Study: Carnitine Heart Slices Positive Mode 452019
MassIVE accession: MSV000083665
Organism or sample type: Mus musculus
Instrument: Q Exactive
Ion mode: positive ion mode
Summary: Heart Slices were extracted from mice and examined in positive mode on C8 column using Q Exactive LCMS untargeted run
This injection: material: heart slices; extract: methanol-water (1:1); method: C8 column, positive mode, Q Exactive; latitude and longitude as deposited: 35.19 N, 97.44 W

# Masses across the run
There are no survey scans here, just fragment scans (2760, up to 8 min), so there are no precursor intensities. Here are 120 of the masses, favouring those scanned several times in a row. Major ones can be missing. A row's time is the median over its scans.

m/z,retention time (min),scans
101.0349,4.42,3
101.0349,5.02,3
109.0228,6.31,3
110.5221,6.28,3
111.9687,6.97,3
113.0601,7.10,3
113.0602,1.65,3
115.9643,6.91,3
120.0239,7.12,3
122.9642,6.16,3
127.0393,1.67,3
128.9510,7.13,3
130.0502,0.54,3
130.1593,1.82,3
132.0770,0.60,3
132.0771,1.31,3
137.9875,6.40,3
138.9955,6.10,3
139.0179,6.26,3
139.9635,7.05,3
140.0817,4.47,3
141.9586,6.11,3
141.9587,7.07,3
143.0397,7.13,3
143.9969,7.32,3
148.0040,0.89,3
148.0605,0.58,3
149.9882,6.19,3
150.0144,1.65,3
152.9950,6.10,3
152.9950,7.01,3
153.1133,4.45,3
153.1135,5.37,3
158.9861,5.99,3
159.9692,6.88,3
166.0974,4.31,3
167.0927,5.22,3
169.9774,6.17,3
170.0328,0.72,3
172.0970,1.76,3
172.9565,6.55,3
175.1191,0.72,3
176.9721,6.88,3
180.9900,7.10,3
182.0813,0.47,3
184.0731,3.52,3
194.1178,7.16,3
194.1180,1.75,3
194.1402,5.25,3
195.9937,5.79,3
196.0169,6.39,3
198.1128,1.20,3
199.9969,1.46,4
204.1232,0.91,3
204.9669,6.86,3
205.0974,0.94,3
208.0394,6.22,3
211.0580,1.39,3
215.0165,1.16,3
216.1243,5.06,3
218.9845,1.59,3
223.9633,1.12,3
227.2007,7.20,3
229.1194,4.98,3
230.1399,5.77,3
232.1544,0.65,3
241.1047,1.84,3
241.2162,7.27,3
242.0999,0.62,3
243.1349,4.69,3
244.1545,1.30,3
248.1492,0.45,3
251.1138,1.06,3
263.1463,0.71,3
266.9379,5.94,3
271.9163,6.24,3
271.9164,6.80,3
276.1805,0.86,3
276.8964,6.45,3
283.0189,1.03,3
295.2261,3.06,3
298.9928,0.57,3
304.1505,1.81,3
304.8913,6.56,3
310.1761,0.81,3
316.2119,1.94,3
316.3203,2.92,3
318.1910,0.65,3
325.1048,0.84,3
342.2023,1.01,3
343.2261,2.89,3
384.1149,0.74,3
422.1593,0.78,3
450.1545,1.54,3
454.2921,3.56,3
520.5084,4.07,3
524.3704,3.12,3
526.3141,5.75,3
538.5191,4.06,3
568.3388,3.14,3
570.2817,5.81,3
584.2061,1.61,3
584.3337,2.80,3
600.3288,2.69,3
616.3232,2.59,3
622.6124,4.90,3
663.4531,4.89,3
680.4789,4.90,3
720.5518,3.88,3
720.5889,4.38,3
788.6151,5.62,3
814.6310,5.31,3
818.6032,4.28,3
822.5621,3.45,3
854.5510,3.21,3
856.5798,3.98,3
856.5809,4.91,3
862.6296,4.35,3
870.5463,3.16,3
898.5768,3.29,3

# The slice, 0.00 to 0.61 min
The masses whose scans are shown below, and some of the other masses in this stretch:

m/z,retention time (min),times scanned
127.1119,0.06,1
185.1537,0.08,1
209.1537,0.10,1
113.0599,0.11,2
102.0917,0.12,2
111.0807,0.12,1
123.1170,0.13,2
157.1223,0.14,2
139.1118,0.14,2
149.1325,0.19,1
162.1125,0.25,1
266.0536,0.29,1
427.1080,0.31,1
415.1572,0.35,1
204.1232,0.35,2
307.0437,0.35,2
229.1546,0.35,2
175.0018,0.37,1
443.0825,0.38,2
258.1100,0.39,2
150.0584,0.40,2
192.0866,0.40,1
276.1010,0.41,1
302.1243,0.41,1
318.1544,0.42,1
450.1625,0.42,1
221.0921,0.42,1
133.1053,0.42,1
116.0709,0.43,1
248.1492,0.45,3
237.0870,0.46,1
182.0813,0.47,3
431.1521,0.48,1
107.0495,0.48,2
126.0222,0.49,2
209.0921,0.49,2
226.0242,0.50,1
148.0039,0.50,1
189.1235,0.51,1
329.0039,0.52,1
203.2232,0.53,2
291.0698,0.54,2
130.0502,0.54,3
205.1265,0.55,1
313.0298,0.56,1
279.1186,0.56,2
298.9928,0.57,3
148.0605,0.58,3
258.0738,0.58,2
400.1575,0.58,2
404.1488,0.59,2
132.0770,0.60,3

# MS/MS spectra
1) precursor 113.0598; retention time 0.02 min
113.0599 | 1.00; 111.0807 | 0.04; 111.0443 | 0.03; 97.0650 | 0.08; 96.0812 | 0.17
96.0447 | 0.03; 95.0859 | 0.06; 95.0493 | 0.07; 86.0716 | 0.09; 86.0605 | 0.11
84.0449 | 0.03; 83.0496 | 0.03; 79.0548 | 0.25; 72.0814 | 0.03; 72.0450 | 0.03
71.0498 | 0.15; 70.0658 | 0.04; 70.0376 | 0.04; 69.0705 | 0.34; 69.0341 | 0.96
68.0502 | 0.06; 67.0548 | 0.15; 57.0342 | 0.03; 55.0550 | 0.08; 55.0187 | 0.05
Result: Best ion formula, uncertain: C6H9O2+.
Assigned peaks:
  55.0187 = C3H3O+ loss of C3H6O
  55.0550 = C4H7+ loss of C2H2O2
  67.0548 = C5H7+ loss of CH2O2
  69.0341 = C4H5O+ loss of C2H4O
  69.0705 = C5H9+ loss of CO2
  71.0498 = C4H7O+ loss of C2H2O
  95.0493 = C6H7O+ loss of H2O
  113.0599 = C6H9O2+ precursor

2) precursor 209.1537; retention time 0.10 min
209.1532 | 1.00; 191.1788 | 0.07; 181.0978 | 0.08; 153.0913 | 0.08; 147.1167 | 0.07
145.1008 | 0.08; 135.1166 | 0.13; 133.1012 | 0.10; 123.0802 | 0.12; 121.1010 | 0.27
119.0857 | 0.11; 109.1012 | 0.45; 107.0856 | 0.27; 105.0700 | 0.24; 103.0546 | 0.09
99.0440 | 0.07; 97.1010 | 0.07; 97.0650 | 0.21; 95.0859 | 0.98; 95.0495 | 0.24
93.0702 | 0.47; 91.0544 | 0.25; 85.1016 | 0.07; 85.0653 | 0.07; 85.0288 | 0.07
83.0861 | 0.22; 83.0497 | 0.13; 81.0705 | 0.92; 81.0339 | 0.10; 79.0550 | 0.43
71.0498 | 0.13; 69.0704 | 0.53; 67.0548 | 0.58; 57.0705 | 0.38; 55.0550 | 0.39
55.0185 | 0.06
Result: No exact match. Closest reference: FA 18:4 ([M+H]+ 277.2162), shifted by -68.0626 (-C5H8). So [M+H]+ of C13H20O2. The scaffold is a hypothesis.
Assigned peaks:
  55.0185 = C3H3O+
  55.0550 = C4H7+
  57.0705 = C4H9+
  67.0548 = C5H7+
  69.0704 = C5H9+
  71.0498 = C4H7O+
  79.0550 = C6H7+
  81.0339 = C5H5O+
  81.0705 = C6H9+
  83.0497 = C5H7O+
  83.0861 = C6H11+
  85.0653 = C5H9O+
  91.0544 = C7H7+
  93.0702 = C7H9+
  95.0495 = C6H7O+
  95.0859 = C7H11+
  97.0650 = C6H9O+
  97.1010 = C7H13+
  103.0546 = C8H7+
  105.0700 = C8H9+
  107.0856 = C8H11+
  109.1012 = C8H13+
  119.0857 = C9H11+ loss of C4H10O2
  121.1010 = C9H13+ loss of C4H8O2
  133.1012 = C10H13+ loss of C3H8O2
  135.1166 = C10H15+ loss of C3H6O2
  145.1008 = C11H13+
  147.1167 = C11H15+ loss of C2H6O2
  209.1532 = C13H21O2+ precursor

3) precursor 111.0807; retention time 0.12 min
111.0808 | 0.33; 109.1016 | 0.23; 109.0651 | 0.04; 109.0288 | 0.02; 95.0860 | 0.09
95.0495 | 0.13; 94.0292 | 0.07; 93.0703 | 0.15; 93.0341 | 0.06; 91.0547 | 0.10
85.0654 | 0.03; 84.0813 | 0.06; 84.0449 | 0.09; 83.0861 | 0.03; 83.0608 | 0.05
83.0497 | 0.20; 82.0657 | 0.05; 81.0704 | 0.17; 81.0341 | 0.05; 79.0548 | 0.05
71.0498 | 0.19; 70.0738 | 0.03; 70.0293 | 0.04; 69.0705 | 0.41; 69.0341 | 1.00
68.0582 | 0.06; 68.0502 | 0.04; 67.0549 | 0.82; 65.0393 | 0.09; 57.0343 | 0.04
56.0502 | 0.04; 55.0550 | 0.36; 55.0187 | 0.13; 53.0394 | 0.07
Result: Composition C7H11O+; not identified further. Possibly formed in the source.
Assigned peaks:
  53.0394 = C4H5+ loss of C3H6O
  55.0187 = C3H3O+ loss of C4H8
  55.0550 = C4H7+ loss of C3H4O
  65.0393 = C5H5+ loss of C2H6O
  67.0549 = C5H7+ loss of C2H4O
  69.0341 = C4H5O+ loss of C3H6
  69.0705 = C5H9+ loss of C2H2O
  71.0498 = C4H7O+ loss of C3H4
  79.0548 = C6H7+ loss of CH4O
  81.0341 = C5H5O+ loss of C2H6
  81.0704 = C6H9+ loss of CH2O
  83.0497 = C5H7O+ loss of C2H4
  93.0703 = C7H9+ loss of H2O
  95.0495 = C6H7O+ loss of CH4
  111.0808 = C7H11O+ precursor

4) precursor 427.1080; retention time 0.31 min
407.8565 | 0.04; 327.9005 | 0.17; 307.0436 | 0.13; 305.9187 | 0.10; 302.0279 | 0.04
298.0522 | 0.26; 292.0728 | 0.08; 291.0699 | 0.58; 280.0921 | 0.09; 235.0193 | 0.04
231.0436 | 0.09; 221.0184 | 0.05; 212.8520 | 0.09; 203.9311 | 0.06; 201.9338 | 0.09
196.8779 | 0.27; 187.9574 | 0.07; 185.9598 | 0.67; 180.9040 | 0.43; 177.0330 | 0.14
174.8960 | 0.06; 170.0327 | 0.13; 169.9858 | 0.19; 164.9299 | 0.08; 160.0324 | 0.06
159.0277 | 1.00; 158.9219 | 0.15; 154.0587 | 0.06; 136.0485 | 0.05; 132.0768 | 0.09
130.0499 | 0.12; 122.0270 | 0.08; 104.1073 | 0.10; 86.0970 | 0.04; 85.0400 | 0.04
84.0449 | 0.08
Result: By mass alone: 130.0499 C5H8NO3+, 104.1073 C5H14NO+, 84.0449 C4H6NO+.

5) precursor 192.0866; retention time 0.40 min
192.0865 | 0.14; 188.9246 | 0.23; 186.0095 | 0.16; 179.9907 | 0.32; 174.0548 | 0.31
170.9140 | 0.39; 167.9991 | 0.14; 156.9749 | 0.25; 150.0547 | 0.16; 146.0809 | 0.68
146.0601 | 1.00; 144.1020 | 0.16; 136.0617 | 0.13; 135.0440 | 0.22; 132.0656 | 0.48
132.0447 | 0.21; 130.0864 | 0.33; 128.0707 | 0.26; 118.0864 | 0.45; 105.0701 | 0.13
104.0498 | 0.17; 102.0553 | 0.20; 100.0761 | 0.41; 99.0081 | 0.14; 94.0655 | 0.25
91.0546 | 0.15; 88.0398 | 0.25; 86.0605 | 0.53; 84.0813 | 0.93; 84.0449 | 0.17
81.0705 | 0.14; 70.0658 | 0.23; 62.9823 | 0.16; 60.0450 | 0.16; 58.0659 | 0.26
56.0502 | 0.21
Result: C7H14NO5+; most likely C7H13NO5 as [M+H]+. No structure assigned.
Assigned peaks:
  56.0502 = C3H6N+
  58.0659 = C3H8N+
  60.0450 = C2H6NO+
  70.0658 = C4H8N+
  81.0705 = C6H9+
  84.0449 = C4H6NO+
  84.0813 = C5H10N+
  86.0605 = C4H8NO+
  88.0398 = C3H6NO2+
  94.0655 = C6H8N+
  99.0081 = C4H3O3+
  100.0761 = C5H10NO+ loss of C2H4O4
  102.0553 = C4H8NO2+ loss of C3H6O3
  118.0864 = C5H12NO2+ loss of C2H2O3
  128.0707 = C6H10NO2+ loss of CH2O2 + H2O
  130.0864 = C6H12NO2+ loss of CH2O3
  132.0656 = C5H10NO3+ loss of C2H4O2
  136.0617 = C4H10NO4+ loss of C3H4O
  146.0809 = C6H12NO3+ loss of CH2O2
  192.0865 = C7H14NO5+ precursor

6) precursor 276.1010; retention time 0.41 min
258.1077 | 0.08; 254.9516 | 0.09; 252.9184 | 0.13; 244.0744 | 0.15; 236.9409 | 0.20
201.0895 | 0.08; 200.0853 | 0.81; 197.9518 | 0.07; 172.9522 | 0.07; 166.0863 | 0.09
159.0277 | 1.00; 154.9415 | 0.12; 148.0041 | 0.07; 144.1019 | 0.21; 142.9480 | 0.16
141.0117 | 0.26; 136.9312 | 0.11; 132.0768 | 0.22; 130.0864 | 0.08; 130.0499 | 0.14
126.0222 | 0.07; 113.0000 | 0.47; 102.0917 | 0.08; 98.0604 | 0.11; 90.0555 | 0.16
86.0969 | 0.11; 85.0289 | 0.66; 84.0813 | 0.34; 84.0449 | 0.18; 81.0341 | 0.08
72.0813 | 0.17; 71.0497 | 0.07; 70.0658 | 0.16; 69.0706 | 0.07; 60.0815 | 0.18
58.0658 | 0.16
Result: By mass alone: 130.0499 C5H8NO3+, 102.0917 C5H12NO+, 98.0604 C5H8NO+, 90.0555 C3H8NO2+, 86.0969 C5H12N+, 85.0289 C4H5O2+, 84.0813 C5H10N+, 84.0449 C4H6NO+, 81.0341 C5H5O+, 72.0813 C4H10N+, 71.0497 C4H7O+, 70.0658 C4H8N+, 69.0706 C5H9+, 60.0815 C3H10N+, 58.0658 C3H8N+. Ranked ion formulas (unconfirmed): C10H18N3O4S+, score 0.40.

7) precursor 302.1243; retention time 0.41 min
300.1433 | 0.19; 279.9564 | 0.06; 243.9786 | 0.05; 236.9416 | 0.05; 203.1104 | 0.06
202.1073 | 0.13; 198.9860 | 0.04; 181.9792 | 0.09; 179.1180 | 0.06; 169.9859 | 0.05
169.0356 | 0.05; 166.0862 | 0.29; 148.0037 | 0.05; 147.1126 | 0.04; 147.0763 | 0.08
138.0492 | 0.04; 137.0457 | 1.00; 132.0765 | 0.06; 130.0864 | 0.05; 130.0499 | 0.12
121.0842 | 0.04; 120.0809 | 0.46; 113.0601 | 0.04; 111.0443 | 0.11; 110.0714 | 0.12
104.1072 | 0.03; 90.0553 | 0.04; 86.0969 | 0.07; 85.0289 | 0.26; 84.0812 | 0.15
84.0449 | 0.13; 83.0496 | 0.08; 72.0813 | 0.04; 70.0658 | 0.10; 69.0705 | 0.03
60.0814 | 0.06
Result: By mass alone: 147.0763 C5H11N2O3+, 130.0499 C5H8NO3+, 120.0809 C8H10N+, 110.0714 C5H8N3+, 86.0969 C5H12N+, 85.0289 C4H5O2+, 84.0812 C5H10N+, 84.0449 C4H6NO+, 83.0496 C5H7O+, 70.0658 C4H8N+, 60.0814 C3H10N+. Ranked ion formulas (unconfirmed): C14H16N5O3+, score 0.48; C14H24NO2S2+, score 0.13.

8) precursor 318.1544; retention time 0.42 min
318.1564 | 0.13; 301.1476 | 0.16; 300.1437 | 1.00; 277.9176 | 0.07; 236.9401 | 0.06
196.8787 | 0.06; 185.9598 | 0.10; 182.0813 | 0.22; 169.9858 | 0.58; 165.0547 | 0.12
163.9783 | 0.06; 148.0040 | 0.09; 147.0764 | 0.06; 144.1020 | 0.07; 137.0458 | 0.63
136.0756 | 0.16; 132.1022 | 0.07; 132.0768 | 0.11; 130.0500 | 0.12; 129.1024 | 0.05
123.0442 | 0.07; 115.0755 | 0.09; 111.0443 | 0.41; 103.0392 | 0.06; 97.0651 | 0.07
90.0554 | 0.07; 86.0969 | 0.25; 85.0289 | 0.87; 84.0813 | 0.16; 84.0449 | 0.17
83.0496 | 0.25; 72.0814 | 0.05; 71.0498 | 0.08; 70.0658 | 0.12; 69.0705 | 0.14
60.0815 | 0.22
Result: Best ion formula, uncertain: C14H24NO7+.
Assigned peaks:
  60.0815 = C3H10N+
  69.0705 = C5H9+
  70.0658 = C4H8N+
  71.0498 = C4H7O+
  72.0814 = C4H10N+
  83.0496 = C5H7O+
  84.0449 = C4H6NO+
  84.0813 = C5H10N+
  85.0289 = C4H5O2+
  86.0969 = C5H12N+
  90.0554 = C3H8NO2+
  97.0651 = C6H9O+
  103.0392 = C4H7O3+
  111.0443 = C6H7O2+
  115.0755 = C6H11O2+
  123.0442 = C7H7O2+
  130.0500 = C5H8NO3+
  132.1022 = C6H14NO2+
  136.0756 = C8H10NO+
  137.0458 = C4H9O5+
  144.1020 = C7H14NO2+
  165.0547 = C9H9O3+
  182.0813 = C9H12NO3+
  300.1437 = C14H22NO6+ loss of H2O
  318.1564 = C14H24NO7+ precursor

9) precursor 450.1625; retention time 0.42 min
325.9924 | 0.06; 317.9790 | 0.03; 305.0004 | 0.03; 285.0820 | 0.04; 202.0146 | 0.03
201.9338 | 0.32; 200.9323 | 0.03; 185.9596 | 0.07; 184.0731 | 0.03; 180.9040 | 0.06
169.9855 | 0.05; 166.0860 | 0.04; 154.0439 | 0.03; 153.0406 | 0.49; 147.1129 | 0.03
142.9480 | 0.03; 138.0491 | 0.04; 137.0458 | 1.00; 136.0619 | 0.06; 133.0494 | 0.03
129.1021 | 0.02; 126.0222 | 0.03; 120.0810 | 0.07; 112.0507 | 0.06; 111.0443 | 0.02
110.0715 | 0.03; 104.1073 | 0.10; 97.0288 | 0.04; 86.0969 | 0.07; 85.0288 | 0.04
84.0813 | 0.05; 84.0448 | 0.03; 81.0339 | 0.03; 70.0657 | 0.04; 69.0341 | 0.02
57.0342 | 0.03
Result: By mass alone: 120.0810 C8H10N+, 112.0507 C4H6N3O+, 104.1073 C5H14NO+, 86.0969 C5H12N+, 84.0813 C5H10N+.

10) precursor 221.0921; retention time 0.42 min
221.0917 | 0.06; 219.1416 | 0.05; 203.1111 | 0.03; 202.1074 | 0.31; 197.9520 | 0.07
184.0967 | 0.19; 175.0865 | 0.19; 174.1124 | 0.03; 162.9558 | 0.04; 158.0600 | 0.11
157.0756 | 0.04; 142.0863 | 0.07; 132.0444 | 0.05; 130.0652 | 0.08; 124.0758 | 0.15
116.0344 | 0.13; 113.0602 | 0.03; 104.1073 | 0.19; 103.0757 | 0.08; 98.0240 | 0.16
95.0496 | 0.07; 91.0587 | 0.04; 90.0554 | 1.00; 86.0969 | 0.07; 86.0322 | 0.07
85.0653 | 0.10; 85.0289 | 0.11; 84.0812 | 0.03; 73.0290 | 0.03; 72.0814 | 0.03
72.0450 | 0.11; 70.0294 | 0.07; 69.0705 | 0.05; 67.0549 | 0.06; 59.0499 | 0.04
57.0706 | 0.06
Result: Best ion formula, uncertain: C11H13N2O3+.
Chance of each structure for C11H12N2O3 [M+H]+:
  Oxindolylalanine, NC(CC1C(=O)Nc2ccccc21)C(=O)O, p=15%
  something else, p=85%
Assigned peaks:
  57.0706 = C4H9+
  59.0499 = C3H7O+
  67.0549 = C5H7+
  69.0705 = C5H9+
  70.0294 = C3H4NO+
  72.0450 = C3H6NO+
  85.0289 = C4H5O2+
  85.0653 = C5H9O+
  90.0554 = C3H8NO2+
  95.0496 = C6H7O+
  98.0240 = C4H4NO2+
  116.0344 = C4H6NO3+
  124.0758 = C7H10NO+ loss of C4H3NO2
  130.0652 = C9H8N+ loss of C2H5NO3
  132.0444 = C8H6NO+ loss of C3H7NO2
  157.0756 = C10H9N2+ loss of CH2O2 + H2O
  158.0600 = C10H8NO+ loss of CH5NO2
  175.0865 = C10H11N2O+ loss of CH2O2
  221.0917 = C11H13N2O3+ precursor

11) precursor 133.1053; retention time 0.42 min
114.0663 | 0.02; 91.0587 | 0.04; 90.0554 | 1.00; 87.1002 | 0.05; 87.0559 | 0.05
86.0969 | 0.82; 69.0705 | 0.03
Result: C6H14NO2+; most likely C6H13NO2 as [M+H]+. No structure assigned. The selected precursor is its M+1 isotope peak.

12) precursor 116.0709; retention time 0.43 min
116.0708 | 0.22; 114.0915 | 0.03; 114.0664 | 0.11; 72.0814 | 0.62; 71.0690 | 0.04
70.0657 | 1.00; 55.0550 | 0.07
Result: [M+H]+ of C5H9NO2; best candidate, uncertain: Proline, O=C(O)C1CCCN1. Likely class: Carboxylic acids and derivatives.
Chance of each structure for C5H9NO2 [M+H]+:
  Proline, O=C(O)C1CCCN1, p=68%
  2-imino-3-methylbutanoic acid, CC(C)C(=N)C(=O)O, p=4%
  2-(prop-1-enylamino)acetic acid, CC=CNCC(=O)O, p=3%
  something else, p=25%
Assigned peaks:
  55.0550 = C4H7+ loss of CH3NO2
  70.0657 = C4H8N+ loss of CH2O2
  72.0814 = C4H10N+ loss of CO2

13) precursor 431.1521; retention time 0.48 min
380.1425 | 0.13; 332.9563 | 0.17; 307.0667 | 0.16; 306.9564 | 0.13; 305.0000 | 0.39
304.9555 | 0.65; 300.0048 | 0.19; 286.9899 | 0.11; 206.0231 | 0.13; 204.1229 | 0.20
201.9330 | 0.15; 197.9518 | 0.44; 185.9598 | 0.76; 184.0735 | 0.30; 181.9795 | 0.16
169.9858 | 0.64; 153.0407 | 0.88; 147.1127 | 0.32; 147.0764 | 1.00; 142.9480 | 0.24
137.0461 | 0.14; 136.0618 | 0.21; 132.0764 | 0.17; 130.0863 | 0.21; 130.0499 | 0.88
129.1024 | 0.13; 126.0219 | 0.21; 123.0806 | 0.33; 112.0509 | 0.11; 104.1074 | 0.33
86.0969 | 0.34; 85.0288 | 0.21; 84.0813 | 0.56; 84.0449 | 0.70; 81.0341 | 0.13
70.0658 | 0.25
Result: By mass alone: 147.1127 C6H15N2O2+, 147.0764 C5H11N2O3+, 130.0499 C5H8NO3+, 112.0509 C4H6N3O+, 104.1074 C5H14NO+, 86.0969 C5H12N+, 85.0288 C4H5O2+, 84.0813 C5H10N+, 84.0449 C4H6NO+, 81.0341 C5H5O+, 70.0658 C4H8N+.

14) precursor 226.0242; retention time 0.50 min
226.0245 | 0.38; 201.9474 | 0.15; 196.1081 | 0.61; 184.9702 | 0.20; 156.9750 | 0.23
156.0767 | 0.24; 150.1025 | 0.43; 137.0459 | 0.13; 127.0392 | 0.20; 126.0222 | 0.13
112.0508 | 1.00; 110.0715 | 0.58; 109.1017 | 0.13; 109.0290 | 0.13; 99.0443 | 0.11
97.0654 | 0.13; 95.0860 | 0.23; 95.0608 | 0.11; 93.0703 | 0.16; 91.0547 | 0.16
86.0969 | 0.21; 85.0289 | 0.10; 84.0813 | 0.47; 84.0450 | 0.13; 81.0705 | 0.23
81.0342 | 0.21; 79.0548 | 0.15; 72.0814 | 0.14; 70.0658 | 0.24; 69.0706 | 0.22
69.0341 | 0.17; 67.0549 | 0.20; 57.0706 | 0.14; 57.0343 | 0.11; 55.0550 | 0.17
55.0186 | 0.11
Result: By mass alone: 112.0508 C4H6N3O+, 55.0186 C3H3O+.

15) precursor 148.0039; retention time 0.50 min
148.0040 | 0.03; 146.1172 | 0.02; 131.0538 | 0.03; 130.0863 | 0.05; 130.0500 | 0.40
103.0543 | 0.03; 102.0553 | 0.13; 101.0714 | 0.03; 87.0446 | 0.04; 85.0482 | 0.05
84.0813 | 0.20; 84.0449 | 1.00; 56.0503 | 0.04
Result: Best ion formula, uncertain: C2H7NNaO3S+. The call may need more than this one scan. Much of the strong signal is not assigned to this ion.

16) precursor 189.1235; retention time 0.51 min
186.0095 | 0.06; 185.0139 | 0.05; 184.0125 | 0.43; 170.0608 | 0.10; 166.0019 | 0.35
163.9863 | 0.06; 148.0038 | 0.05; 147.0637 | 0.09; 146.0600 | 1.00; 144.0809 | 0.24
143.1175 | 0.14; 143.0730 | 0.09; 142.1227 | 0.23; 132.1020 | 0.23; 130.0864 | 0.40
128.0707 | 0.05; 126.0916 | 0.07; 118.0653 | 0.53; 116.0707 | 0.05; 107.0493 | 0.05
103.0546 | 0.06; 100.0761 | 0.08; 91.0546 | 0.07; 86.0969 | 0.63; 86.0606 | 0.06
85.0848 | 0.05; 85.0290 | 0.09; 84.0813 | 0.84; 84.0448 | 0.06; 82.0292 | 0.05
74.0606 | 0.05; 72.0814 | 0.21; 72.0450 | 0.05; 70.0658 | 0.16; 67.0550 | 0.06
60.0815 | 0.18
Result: Best ion formula, uncertain: C8H17N2O3+.
Assigned peaks:
  60.0815 = C3H10N+
  67.0550 = C5H7+
  70.0658 = C4H8N+
  72.0450 = C3H6NO+
  72.0814 = C4H10N+
  74.0606 = C3H8NO+
  82.0292 = C4H4NO+
  84.0448 = C4H6NO+
  84.0813 = C5H10N+
  85.0290 = C4H5O2+
  86.0606 = C4H8NO+
  86.0969 = C5H12N+
  91.0546 = C7H7+
  100.0761 = C5H10NO+ loss of C3H7NO2
  107.0493 = C7H7O+
  116.0707 = C5H10NO2+ loss of C3H7NO
  118.0653 = C8H8N+
  126.0916 = C7H12NO+ loss of CH5NO2
  128.0707 = C6H10NO2+ loss of C2H7NO
  130.0864 = C6H12NO2+ loss of C2H5NO
  132.1020 = C6H14NO2+ loss of C2H3NO
  143.1175 = C7H15N2O+ loss of CH2O2

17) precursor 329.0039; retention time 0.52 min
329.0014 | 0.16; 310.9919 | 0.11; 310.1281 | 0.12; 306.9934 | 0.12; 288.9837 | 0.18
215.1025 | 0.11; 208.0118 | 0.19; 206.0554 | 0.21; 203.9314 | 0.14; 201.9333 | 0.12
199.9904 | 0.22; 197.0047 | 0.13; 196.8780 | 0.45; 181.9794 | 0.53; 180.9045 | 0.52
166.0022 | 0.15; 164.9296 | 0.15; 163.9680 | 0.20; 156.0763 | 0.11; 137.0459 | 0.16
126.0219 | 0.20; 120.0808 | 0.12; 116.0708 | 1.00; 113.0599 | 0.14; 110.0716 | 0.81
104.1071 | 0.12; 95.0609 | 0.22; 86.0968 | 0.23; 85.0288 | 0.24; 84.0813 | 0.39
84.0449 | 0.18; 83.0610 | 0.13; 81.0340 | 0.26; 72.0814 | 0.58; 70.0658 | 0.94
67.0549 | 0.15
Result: By mass alone: 120.0808 C8H10N+, 116.0708 C5H10NO2+, 113.0599 C6H9O2+, 110.0716 C5H8N3+, 104.1071 C5H14NO+, 95.0609 C5H7N2+, 86.0968 C5H12N+, 85.0288 C4H5O2+, 84.0813 C5H10N+, 84.0449 C4H6NO+, 83.0610 C4H7N2+, 81.0340 C5H5O+, 72.0814 C4H10N+, 70.0658 C4H8N+, 67.0549 C5H7+. Ranked ion formulas (unconfirmed): C6H11N4O8P2+, score 0.10.

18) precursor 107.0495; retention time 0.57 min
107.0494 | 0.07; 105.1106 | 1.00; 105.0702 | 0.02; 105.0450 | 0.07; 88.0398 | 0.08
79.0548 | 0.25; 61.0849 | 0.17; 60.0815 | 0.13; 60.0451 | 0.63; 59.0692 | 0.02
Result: Best ion formula, uncertain: C7H7O+. Possibly formed in the source. Much of the strong signal is not assigned to this ion.

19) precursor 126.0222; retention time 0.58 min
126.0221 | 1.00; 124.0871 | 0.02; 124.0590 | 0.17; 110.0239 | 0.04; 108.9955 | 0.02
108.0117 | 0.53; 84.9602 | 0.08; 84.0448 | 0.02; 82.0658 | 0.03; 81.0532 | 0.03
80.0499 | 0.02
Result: Taurine, NCCS(=O)(=O)O; C2H7NO3S, [M+H]+. No standard was run.
Chance of each structure for C2H7NO3S [M+H]+:
  Taurine, NCCS(=O)(=O)O, p=93%
  something else, p=7%
Assigned peaks:
  108.0117 = C2H6NO2S+ loss of H2O
  108.9955 = C2H5O3S+ loss of NH3
  126.0221 = C2H8NO3S+ precursor

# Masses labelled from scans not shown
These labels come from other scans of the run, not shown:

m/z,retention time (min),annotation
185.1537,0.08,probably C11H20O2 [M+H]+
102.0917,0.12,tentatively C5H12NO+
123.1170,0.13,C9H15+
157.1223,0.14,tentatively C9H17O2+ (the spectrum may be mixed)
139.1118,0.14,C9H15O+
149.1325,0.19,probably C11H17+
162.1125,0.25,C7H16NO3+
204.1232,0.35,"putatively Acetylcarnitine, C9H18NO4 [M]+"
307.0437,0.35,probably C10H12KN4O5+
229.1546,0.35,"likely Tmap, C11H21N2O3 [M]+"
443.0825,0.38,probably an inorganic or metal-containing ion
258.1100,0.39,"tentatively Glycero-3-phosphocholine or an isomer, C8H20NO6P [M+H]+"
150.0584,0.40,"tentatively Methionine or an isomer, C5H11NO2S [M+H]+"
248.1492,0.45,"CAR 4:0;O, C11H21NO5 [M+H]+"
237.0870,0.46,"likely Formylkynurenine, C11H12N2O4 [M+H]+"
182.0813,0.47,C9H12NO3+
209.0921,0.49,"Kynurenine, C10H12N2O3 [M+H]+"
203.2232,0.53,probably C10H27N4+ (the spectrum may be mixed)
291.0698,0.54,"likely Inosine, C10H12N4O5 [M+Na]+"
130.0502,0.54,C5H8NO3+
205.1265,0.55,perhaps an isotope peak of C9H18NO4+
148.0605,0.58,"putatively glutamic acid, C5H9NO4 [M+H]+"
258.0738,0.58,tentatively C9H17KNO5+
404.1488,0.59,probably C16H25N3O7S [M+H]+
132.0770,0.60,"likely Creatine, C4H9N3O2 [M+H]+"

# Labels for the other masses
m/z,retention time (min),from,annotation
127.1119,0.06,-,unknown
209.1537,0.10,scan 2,probably C13H20O2 [M+H]+
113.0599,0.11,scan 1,tentatively C6H9O2+
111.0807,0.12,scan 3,C7H11O+
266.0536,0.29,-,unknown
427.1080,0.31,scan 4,unknown
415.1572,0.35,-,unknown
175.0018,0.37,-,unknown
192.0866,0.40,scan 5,probably C7H13NO5 [M+H]+
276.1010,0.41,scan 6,unknown
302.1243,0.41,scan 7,unknown
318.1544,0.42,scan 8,tentatively C14H24NO7+
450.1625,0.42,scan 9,unknown
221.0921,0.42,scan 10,tentatively C11H13N2O3+
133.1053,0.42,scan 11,perhaps an isotope peak of C6H14NO2+
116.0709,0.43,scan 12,"tentatively Proline, C5H9NO2 [M+H]+"
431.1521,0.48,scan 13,unknown
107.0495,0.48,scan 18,tentatively C7H7O+ (the spectrum may be mixed)
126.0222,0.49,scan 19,"Taurine, C2H7NO3S [M+H]+"
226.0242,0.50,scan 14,unknown
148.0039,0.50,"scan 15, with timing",probably [M+Na]+ of the molecule that gives 126.0222 (Taurine)
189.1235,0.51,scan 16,tentatively C8H17N2O3+
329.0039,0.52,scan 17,unknown
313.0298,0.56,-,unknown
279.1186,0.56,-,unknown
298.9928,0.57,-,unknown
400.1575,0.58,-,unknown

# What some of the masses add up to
- At 0.49 min, 2 masses probably come from one molecule, Taurine (C2H7NO3S): 126.0222 [M+H]+ and 148.0039 [M+Na]+.